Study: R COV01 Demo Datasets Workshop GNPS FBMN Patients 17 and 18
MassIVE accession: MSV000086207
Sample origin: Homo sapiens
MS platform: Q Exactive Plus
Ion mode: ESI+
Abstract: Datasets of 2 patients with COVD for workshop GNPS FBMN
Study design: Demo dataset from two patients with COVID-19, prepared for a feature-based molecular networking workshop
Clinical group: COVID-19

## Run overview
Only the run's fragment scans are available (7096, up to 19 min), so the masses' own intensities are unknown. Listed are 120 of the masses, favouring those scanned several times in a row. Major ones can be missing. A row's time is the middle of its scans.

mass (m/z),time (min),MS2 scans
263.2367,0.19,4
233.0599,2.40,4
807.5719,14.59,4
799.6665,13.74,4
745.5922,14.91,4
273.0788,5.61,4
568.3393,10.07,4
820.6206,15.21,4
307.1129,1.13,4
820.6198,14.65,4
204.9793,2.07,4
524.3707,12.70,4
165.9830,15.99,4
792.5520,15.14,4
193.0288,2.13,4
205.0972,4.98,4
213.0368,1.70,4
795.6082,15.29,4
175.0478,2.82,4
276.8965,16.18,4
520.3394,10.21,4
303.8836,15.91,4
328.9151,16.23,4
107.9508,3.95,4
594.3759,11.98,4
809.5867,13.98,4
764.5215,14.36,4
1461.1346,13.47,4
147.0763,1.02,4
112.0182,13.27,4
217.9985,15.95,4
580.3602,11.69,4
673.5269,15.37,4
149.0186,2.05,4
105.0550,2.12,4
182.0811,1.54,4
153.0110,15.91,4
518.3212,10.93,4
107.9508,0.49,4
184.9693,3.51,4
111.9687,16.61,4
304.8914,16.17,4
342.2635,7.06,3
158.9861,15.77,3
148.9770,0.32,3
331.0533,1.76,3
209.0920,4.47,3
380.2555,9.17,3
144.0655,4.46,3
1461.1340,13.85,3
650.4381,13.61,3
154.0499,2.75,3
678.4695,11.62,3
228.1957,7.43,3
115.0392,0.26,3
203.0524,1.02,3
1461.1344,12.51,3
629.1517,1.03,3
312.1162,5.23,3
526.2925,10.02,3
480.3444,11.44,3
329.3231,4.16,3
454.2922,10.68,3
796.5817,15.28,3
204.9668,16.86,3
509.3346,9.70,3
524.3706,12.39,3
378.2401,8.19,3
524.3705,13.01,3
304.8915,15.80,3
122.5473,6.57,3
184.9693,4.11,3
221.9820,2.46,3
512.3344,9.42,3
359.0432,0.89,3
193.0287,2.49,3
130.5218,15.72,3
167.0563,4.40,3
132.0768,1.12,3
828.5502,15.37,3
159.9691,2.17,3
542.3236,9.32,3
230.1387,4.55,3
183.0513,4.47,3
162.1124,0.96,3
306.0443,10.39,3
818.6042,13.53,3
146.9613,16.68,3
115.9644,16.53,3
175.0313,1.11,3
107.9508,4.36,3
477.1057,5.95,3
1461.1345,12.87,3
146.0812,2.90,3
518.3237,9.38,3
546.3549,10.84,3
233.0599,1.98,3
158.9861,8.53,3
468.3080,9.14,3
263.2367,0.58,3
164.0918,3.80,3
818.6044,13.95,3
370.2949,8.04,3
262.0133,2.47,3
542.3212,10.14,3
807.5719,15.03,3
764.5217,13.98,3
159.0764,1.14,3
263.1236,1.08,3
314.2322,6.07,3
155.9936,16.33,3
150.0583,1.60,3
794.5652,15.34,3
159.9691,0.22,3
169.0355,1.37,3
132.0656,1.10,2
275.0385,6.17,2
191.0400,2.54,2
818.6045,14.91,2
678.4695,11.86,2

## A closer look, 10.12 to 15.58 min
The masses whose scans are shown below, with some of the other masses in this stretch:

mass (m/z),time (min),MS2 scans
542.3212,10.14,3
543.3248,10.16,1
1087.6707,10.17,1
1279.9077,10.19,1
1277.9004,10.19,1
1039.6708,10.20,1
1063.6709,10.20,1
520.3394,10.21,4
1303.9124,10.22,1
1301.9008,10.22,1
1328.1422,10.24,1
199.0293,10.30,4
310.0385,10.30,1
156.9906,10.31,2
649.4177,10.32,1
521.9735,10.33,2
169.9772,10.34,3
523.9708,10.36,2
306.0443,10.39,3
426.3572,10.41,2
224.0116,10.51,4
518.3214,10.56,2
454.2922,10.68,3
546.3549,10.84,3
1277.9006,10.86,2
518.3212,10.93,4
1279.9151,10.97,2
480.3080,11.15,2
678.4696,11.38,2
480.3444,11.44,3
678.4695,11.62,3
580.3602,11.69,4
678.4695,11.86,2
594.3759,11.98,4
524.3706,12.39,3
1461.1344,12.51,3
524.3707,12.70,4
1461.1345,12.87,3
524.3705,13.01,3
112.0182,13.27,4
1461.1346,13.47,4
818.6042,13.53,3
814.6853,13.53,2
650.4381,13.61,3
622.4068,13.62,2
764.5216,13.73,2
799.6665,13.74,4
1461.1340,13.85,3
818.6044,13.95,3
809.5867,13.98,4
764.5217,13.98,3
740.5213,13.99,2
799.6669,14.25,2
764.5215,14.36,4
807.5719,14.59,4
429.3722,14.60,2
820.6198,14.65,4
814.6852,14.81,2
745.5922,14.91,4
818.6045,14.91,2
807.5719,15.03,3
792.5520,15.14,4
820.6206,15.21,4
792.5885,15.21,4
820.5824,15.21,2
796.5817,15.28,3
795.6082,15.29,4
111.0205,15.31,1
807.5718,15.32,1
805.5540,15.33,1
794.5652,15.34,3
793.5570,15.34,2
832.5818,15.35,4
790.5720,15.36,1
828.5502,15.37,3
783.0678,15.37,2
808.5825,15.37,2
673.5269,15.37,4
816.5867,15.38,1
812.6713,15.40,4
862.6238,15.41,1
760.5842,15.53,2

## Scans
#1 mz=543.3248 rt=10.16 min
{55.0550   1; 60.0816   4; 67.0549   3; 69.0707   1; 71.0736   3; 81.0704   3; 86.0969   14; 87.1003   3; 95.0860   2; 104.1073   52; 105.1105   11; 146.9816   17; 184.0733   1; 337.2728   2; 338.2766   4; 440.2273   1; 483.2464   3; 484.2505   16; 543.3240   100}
Likely the lipid LPC 18:2 (C26H50NO7P, [M+Na]+). What was isolated is the M+1 isotope of that ion. (p = 0.76)

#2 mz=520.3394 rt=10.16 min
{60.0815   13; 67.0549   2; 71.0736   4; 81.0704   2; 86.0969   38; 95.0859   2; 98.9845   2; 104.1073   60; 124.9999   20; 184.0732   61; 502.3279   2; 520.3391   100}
[M+H]+ of LPC 18:2, C26H50NO7P (rule-based lipid annotation).
Fragment ions:
- 520.3391 C26H51NO7P+ (precursor)
- 184.0732 C5H15NO4P+
- 124.9999 C2H6O4P+
- 104.1073 C5H14NO+
- 86.0969 C5H12N+
- 60.0815 C3H10N+

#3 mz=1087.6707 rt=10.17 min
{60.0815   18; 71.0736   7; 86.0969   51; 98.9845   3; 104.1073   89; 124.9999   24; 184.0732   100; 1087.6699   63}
Likely the lipid LPC 20:4 (C28H50NO7P, [2M+H]+). This ion alone may not settle the call. (p = 0.70).
Fragment ions:
- 1087.6699 C56H101N2O14P2+ (precursor)
- 184.0732 C5H15NO4P+
- 124.9999 C2H6O4P+
- 104.1073 C5H14NO+
- 86.0969 C5H12N+
- 60.0815 C3H10N+

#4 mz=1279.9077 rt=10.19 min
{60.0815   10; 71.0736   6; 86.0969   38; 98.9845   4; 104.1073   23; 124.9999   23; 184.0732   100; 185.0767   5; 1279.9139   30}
Fragments with one fitting formula: 104.1073 C5H14NO+, 86.0969 C5H12N+. Commonly read as 104.1073 (choline), though other structures fit.

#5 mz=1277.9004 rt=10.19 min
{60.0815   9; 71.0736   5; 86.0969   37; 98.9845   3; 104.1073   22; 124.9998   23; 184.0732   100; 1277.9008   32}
Fragments with one fitting formula: 104.1073 C5H14NO+, 86.0969 C5H12N+. Commonly read as 104.1073 (choline), though other structures fit.

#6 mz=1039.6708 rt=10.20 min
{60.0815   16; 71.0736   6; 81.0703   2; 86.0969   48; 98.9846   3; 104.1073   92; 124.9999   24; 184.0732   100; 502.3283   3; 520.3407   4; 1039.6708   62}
Appears at about the same time as scan 2, and the two masses fit one molecule, C26H50NO7P, as [M+H]+ there and [2M+H]+ here. So this ion is probably C52H101N2O14P2+.
Fragment ions:
- 1039.6708 C52H101N2O14P2+ (precursor)
- 184.0732 C5H15NO4P+
- 124.9999 C2H6O4P+
- 104.1073 C5H14NO+
- 86.0969 C5H12N+
- 60.0815 C3H10N+

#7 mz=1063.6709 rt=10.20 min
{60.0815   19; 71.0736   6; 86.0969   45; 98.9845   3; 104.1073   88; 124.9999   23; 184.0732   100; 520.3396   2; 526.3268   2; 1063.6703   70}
Fragments with one fitting formula: 104.1073 C5H14NO+, 86.0969 C5H12N+. Commonly read as 104.1073 (choline), though other structures fit.

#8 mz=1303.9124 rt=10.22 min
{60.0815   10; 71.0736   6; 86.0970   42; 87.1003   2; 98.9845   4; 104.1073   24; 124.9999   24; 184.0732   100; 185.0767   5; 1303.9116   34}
Fragments with one fitting formula: 104.1073 C5H14NO+, 86.0970 C5H12N+. Commonly read as 104.1073 (choline), though other structures fit.

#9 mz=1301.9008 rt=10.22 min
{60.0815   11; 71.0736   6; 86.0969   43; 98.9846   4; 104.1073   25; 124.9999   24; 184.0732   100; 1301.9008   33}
Fragments with one fitting formula: 104.1073 C5H14NO+, 86.0969 C5H12N+. Commonly read as 104.1073 (choline), though other structures fit.

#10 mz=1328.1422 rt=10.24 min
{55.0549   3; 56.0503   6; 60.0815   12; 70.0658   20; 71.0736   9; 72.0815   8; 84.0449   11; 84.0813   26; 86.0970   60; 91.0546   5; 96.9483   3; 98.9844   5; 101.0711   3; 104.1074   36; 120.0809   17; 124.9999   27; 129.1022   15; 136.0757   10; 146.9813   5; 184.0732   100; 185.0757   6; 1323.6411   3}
Fragments with one fitting formula: 136.0757 C8H10NO+, 129.1022 C6H13N2O+, 120.0809 C8H10N+, 104.1074 C5H14NO+, 91.0546 C7H7+, 86.0970 C5H12N+, 84.0813 C5H10N+, 84.0449 C4H6NO+, 72.0815 C4H10N+, 70.0658 C4H8N+. Commonly read as 120.0809 (phenylalanine immonium), 104.1074 (choline), 84.0813 (lysine or pipecolate immonium), though other structures fit.

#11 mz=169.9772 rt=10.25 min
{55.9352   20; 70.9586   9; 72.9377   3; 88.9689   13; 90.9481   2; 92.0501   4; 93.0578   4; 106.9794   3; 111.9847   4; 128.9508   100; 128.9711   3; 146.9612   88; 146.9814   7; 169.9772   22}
Reads as inorganic or metal-containing ion. (p = 0.80)

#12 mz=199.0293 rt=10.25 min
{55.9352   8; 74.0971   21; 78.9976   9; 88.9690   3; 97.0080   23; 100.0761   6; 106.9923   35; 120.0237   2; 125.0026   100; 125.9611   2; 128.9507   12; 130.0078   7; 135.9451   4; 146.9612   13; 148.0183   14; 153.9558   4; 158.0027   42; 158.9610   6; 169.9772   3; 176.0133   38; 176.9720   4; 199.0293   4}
Unknown.

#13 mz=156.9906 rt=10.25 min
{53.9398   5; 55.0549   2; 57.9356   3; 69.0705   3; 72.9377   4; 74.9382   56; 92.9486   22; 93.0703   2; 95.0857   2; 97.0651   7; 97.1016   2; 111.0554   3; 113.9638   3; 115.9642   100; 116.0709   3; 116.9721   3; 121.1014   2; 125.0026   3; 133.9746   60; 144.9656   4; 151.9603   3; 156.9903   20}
Reads as inorganic or metal-containing ion. (p = 0.80)

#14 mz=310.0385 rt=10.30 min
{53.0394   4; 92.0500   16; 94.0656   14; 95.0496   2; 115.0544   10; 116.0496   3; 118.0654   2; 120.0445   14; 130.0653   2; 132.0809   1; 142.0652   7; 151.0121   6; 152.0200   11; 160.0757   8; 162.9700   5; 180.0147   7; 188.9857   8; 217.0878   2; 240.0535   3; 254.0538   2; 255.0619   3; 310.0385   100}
Fragments with one fitting formula: 160.0757 C10H10NO+, 142.0652 C10H8N+, 132.0809 C9H10N+, 130.0653 C9H8N+, 118.0654 C8H8N+, 116.0496 C8H6N+, 115.0544 C9H7+, 95.0496 C6H7O+, 94.0656 C6H8N+, 92.0500 C6H6N+.

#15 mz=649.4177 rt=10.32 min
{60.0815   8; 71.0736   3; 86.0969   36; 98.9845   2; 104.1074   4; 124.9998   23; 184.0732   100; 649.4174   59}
Fragments with one fitting formula: 86.0969 C5H12N+. Formula candidates: C37H58N2NaO6+, score 0.10.

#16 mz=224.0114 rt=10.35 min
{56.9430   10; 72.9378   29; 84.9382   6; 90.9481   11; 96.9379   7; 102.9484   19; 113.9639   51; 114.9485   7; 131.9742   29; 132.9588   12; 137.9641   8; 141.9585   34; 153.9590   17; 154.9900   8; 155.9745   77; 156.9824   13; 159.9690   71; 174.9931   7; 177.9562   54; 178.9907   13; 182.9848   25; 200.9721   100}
Reads as inorganic or metal-containing ion. (p = 0.80)

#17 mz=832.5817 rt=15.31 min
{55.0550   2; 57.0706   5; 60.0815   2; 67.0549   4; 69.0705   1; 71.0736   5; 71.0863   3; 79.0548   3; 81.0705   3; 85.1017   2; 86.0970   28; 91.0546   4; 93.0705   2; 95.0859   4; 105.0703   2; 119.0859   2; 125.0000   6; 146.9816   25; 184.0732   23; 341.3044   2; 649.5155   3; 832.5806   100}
Tentative composition C46H84NNaO8P+. (p = 0.57). Likely class: Glycerophospholipids.
Fragment ions:
- 832.5806 C46H84NNaO8P+ (precursor)
- 146.9816 C2H5NaO4P+
- 119.0859 C9H11+
- 105.0703 C8H9+
- 95.0859 C7H11+
- 93.0705 C7H9+
- 91.0546 C7H7+
- 86.0970 C5H12N+
- 85.1017 C6H13+
- 81.0705 C6H9+
- 79.0548 C6H7+
- 71.0863 C5H11+
- 69.0705 C5H9+
- 67.0549 C5H7+
- 60.0815 C3H10N+
- 57.0706 C4H9+
- 55.0550 C4H7+

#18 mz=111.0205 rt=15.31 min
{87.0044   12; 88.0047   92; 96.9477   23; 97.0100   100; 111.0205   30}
Tentative composition C2H8O3P+. Some main peaks are unassigned, so the spectrum may be mixed.

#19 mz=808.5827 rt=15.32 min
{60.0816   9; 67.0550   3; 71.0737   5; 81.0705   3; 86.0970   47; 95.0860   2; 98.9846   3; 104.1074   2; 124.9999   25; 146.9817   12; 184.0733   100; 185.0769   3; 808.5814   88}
Tentative composition C44H84NNaO8P+. (p = 0.52). Likely class: Glycerophospholipids.
Fragment ions:
- 808.5814 C44H84NNaO8P+ (precursor)
- 146.9817 C2H5NaO4P+
- 86.0970 C5H12N+
- 60.0816 C3H10N+

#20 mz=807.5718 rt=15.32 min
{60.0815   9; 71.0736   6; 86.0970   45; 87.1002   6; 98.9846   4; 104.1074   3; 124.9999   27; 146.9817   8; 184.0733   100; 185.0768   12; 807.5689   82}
Likely the lipid PC 38:6 (C46H80NO8P, [M+H]+). What was isolated is the M+1 isotope of that ion. (p = 0.76)

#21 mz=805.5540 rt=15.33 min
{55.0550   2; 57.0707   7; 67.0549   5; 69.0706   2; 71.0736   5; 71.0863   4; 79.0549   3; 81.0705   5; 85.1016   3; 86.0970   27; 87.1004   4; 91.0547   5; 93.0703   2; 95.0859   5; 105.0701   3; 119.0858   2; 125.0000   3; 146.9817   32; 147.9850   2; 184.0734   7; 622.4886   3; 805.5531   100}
Likely the lipid PC 36:4 (C44H80NO8P, [M+Na]+). What was isolated is the M+1 isotope of that ion. (p = 0.83)

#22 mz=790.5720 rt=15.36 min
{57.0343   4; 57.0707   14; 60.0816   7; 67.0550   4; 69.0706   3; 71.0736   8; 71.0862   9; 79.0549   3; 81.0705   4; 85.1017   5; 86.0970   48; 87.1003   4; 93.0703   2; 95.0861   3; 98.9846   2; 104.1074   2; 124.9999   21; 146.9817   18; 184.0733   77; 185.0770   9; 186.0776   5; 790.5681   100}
Fragments with one fitting formula: 86.0970 C5H12N+, 85.1017 C6H13+, 71.0862 C5H11+.

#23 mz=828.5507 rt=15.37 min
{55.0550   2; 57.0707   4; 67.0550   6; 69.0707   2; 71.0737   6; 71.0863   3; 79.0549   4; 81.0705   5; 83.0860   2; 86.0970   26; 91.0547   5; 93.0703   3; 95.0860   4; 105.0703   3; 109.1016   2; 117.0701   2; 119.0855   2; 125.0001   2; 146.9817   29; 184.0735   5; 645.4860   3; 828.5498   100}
Likely the lipid PC 38:6 (C46H80NO8P, [M+Na]+). (p = 0.84).
Fragment ions:
- 828.5498 C46H80NNaO8P+ (precursor)
- 146.9817 C2H5NaO4P+
- 119.0855 C9H11+
- 117.0701 C9H9+
- 109.1016 C8H13+
- 105.0703 C8H9+
- 95.0860 C7H11+
- 93.0703 C7H9+
- 91.0547 C7H7+
- 86.0970 C5H12N+
- 83.0860 C6H11+
- 81.0705 C6H9+
- 79.0549 C6H7+
- 71.0863 C5H11+
- 69.0707 C5H9+
- 67.0550 C5H7+
- 57.0707 C4H9+
- 55.0550 C4H7+

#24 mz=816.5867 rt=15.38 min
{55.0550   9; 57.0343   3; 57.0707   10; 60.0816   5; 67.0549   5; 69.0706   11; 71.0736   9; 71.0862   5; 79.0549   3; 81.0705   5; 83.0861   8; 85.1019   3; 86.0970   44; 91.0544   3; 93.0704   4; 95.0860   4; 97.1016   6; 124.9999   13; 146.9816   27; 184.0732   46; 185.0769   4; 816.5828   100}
Fragments with one fitting formula: 97.1016 C7H13+, 95.0860 C7H11+, 93.0704 C7H9+, 91.0544 C7H7+, 86.0970 C5H12N+, 85.1019 C6H13+, 83.0861 C6H11+, 81.0705 C6H9+, 79.0549 C6H7+, 71.0862 C5H11+, 69.0706 C5H9+, 67.0549 C5H7+.

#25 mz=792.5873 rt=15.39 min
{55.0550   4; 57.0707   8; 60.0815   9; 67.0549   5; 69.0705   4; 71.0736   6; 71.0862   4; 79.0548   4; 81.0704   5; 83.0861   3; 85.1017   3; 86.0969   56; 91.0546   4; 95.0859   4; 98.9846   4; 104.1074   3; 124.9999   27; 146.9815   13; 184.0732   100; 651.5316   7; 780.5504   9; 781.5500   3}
Likely the lipid PC O-38:6 (C46H82NO7P, [M+H]+). (p = 0.88).
Fragment ions:
- 184.0732 C5H15NO4P+
- 124.9999 C2H6O4P+
- 95.0859 C7H11+
- 91.0546 C7H7+
- 86.0969 C5H12N+
- 81.0704 C6H9+
- 71.0862 C5H11+
- 67.0549 C5H7+
- 60.0815 C3H10N+
- 57.0707 C4H9+

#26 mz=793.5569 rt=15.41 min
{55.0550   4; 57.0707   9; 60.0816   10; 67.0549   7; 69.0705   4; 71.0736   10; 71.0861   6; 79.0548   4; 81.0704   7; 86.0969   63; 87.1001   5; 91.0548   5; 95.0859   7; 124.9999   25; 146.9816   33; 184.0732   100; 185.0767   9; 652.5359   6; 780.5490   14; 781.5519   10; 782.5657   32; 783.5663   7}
Tentative composition C45H79NO8P+. (p = 0.78) Likely class: Glycerophospholipids. What was isolated is the M+1 isotope of that ion.

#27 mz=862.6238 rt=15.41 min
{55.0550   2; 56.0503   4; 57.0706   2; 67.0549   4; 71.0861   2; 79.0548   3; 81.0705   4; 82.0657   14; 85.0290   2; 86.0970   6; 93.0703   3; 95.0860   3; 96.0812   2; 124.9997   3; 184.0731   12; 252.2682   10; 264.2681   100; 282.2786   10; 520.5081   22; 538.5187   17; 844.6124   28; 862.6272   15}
Tentatively the lipid Hex2Cer 34:1;O2 (C46H87NO13, [M+H]+).

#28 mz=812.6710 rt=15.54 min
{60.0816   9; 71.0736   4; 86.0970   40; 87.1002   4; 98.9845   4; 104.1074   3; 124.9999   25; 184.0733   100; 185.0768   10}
Likely the lipid SM 42:3;O2 (C47H91N2O6P, [M+H]+). What was isolated is the M+1 isotope of that ion. (p = 0.72)

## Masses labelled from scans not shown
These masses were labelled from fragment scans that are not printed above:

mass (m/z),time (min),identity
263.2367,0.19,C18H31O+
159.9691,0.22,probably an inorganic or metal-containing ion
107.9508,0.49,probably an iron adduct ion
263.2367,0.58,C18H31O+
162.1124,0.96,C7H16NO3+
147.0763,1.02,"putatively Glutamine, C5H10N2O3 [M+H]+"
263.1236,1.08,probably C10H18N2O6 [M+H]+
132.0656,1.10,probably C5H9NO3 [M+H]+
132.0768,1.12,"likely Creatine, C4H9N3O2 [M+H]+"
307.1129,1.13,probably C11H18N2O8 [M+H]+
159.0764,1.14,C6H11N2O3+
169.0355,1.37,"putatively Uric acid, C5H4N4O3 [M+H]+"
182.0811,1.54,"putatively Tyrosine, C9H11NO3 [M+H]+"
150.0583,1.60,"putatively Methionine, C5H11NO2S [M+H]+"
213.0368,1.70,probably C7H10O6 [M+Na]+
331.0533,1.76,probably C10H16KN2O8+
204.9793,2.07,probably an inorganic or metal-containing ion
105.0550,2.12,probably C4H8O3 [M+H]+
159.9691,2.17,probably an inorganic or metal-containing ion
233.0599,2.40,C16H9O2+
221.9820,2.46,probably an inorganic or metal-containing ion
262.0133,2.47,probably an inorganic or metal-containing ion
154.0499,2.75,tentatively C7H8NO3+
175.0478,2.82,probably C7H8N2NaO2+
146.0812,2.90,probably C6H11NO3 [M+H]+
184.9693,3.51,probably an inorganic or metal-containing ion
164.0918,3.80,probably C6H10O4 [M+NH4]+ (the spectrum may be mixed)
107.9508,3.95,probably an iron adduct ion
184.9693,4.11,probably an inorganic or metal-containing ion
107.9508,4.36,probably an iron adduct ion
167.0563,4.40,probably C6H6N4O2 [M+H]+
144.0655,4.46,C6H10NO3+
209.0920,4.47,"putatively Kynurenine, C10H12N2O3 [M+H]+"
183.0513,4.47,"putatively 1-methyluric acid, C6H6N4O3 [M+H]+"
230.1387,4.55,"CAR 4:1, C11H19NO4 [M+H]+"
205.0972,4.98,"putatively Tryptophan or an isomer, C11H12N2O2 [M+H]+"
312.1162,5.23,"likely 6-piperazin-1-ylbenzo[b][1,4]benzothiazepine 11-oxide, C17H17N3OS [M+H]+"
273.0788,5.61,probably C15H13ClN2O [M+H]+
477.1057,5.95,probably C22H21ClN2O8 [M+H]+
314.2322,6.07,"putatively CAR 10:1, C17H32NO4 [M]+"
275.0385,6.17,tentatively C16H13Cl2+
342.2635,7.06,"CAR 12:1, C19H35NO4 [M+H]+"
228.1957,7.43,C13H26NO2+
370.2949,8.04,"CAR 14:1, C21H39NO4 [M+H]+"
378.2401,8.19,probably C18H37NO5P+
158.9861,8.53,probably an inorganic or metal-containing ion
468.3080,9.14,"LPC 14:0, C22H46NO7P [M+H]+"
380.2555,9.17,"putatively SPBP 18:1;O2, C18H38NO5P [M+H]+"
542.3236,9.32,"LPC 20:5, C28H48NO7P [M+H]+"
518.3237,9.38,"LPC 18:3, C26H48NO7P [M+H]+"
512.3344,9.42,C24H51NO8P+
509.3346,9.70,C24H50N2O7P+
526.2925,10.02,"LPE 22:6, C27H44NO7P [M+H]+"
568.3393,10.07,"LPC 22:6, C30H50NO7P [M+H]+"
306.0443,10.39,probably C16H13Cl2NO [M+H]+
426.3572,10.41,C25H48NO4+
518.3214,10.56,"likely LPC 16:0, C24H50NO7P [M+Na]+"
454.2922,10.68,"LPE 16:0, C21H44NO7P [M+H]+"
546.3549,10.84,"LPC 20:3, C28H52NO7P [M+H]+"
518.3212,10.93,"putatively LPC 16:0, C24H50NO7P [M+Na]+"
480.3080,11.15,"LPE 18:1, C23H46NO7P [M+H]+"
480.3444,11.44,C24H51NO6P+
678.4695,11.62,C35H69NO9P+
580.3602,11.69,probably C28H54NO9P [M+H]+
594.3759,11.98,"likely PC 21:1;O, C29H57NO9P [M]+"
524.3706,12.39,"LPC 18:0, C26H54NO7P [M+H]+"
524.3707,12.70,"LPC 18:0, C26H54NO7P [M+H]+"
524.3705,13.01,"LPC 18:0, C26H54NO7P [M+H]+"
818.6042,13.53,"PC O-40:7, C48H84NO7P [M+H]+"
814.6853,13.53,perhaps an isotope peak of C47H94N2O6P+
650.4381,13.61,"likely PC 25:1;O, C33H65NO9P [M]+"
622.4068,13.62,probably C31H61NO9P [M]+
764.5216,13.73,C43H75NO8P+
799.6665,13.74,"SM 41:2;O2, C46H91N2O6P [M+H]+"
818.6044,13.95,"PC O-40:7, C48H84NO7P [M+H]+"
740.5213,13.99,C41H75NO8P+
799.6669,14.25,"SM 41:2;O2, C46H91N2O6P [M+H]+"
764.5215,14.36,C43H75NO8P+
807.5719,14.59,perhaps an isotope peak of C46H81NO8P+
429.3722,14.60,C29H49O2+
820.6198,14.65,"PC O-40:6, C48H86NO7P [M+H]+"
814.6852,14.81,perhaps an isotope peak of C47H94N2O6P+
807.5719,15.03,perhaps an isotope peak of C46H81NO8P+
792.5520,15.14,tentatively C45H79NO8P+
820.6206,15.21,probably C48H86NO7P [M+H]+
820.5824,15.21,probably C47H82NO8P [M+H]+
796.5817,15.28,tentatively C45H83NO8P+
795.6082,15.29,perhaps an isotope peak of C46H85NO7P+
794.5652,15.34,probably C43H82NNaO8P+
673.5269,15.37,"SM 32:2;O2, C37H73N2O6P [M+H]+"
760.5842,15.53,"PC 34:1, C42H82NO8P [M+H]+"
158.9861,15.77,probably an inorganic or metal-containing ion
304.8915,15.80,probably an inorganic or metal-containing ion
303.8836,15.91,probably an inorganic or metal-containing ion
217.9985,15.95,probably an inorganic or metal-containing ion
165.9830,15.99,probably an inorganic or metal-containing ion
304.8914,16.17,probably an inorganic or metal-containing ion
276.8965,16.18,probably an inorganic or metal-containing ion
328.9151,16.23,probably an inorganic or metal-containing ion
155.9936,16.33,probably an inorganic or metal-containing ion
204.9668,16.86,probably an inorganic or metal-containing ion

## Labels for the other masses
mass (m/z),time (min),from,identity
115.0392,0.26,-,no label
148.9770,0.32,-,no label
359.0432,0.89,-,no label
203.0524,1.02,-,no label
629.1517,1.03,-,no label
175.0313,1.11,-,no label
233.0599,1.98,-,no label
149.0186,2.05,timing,probably [M+2Na-H]+ of the molecule that gives 105.0550 (C4H8O3)
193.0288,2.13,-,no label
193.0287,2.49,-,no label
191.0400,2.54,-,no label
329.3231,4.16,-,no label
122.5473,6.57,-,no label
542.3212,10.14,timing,probably [M+Na]+ of the molecule that gives 520.3394 (LPC 18:2)
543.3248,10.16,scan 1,perhaps an isotope peak of C26H50NNaO7P+
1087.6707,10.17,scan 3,"likely LPC 20:4, C28H50NO7P [2M+H]+"
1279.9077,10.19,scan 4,no label
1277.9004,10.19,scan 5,no label
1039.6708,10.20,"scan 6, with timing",probably [2M+H]+ of the molecule that gives 520.3394 (LPC 18:2)
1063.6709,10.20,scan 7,no label
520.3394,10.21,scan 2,"LPC 18:2, C26H50NO7P [M+H]+"
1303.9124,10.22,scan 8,no label
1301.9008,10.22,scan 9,no label
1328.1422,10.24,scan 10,no label
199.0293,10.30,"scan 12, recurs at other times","no label (perhaps background, or a peak's tail)"
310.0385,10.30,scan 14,no label
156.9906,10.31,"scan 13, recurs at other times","probably an inorganic or metal-containing ion (perhaps background, or a peak's tail)"
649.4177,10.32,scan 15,no label
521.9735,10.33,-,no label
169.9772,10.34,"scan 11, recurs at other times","probably an inorganic or metal-containing ion (perhaps background, or a peak's tail)"
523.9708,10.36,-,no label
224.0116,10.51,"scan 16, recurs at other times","probably an inorganic or metal-containing ion (perhaps background, or a peak's tail)"
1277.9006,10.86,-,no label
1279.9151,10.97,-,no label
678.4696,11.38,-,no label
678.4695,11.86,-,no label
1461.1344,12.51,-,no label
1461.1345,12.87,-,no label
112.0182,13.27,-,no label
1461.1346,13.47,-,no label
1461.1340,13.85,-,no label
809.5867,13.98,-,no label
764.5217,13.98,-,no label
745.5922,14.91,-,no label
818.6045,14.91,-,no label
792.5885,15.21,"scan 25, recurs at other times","likely PC O-38:6, C46H82NO7P [M+H]+ (perhaps background, or a peak's tail)"
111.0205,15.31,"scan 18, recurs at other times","tentatively C2H8O3P+ (the spectrum may be mixed) (perhaps background, or a peak's tail)"
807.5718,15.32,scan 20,perhaps an isotope peak of C46H81NO8P+
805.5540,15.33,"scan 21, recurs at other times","perhaps an isotope peak of C44H80NNaO8P+ (perhaps background, or a peak's tail)"
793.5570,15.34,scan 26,perhaps an isotope peak of C45H79NO8P+
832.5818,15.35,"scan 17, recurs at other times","tentatively C46H84NNaO8P+ (perhaps background, or a peak's tail)"
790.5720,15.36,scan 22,no label
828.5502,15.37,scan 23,"likely PC 38:6, C46H80NO8P [M+Na]+"
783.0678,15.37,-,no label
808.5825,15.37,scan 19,tentatively C44H84NNaO8P+
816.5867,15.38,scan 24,no label
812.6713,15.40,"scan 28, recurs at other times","perhaps an isotope peak of C47H92N2O6P+ (perhaps background, or a peak's tail)"
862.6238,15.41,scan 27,"tentatively Hex2Cer 34:1;O2, C46H87NO13 [M+H]+"
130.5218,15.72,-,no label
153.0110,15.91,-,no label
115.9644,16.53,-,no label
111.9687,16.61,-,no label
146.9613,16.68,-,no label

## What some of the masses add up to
- At 2.12 min, 2 masses probably come from one molecule, C4H8O3: 105.0550 [M+H]+ and 149.0186 [M+2Na-H]+.
- At 10.21 min, 3 masses probably come from one molecule, LPC 18:2 (C26H50NO7P): 520.3394 [M+H]+, 542.3212 [M+Na]+ and 1039.6708 [2M+H]+.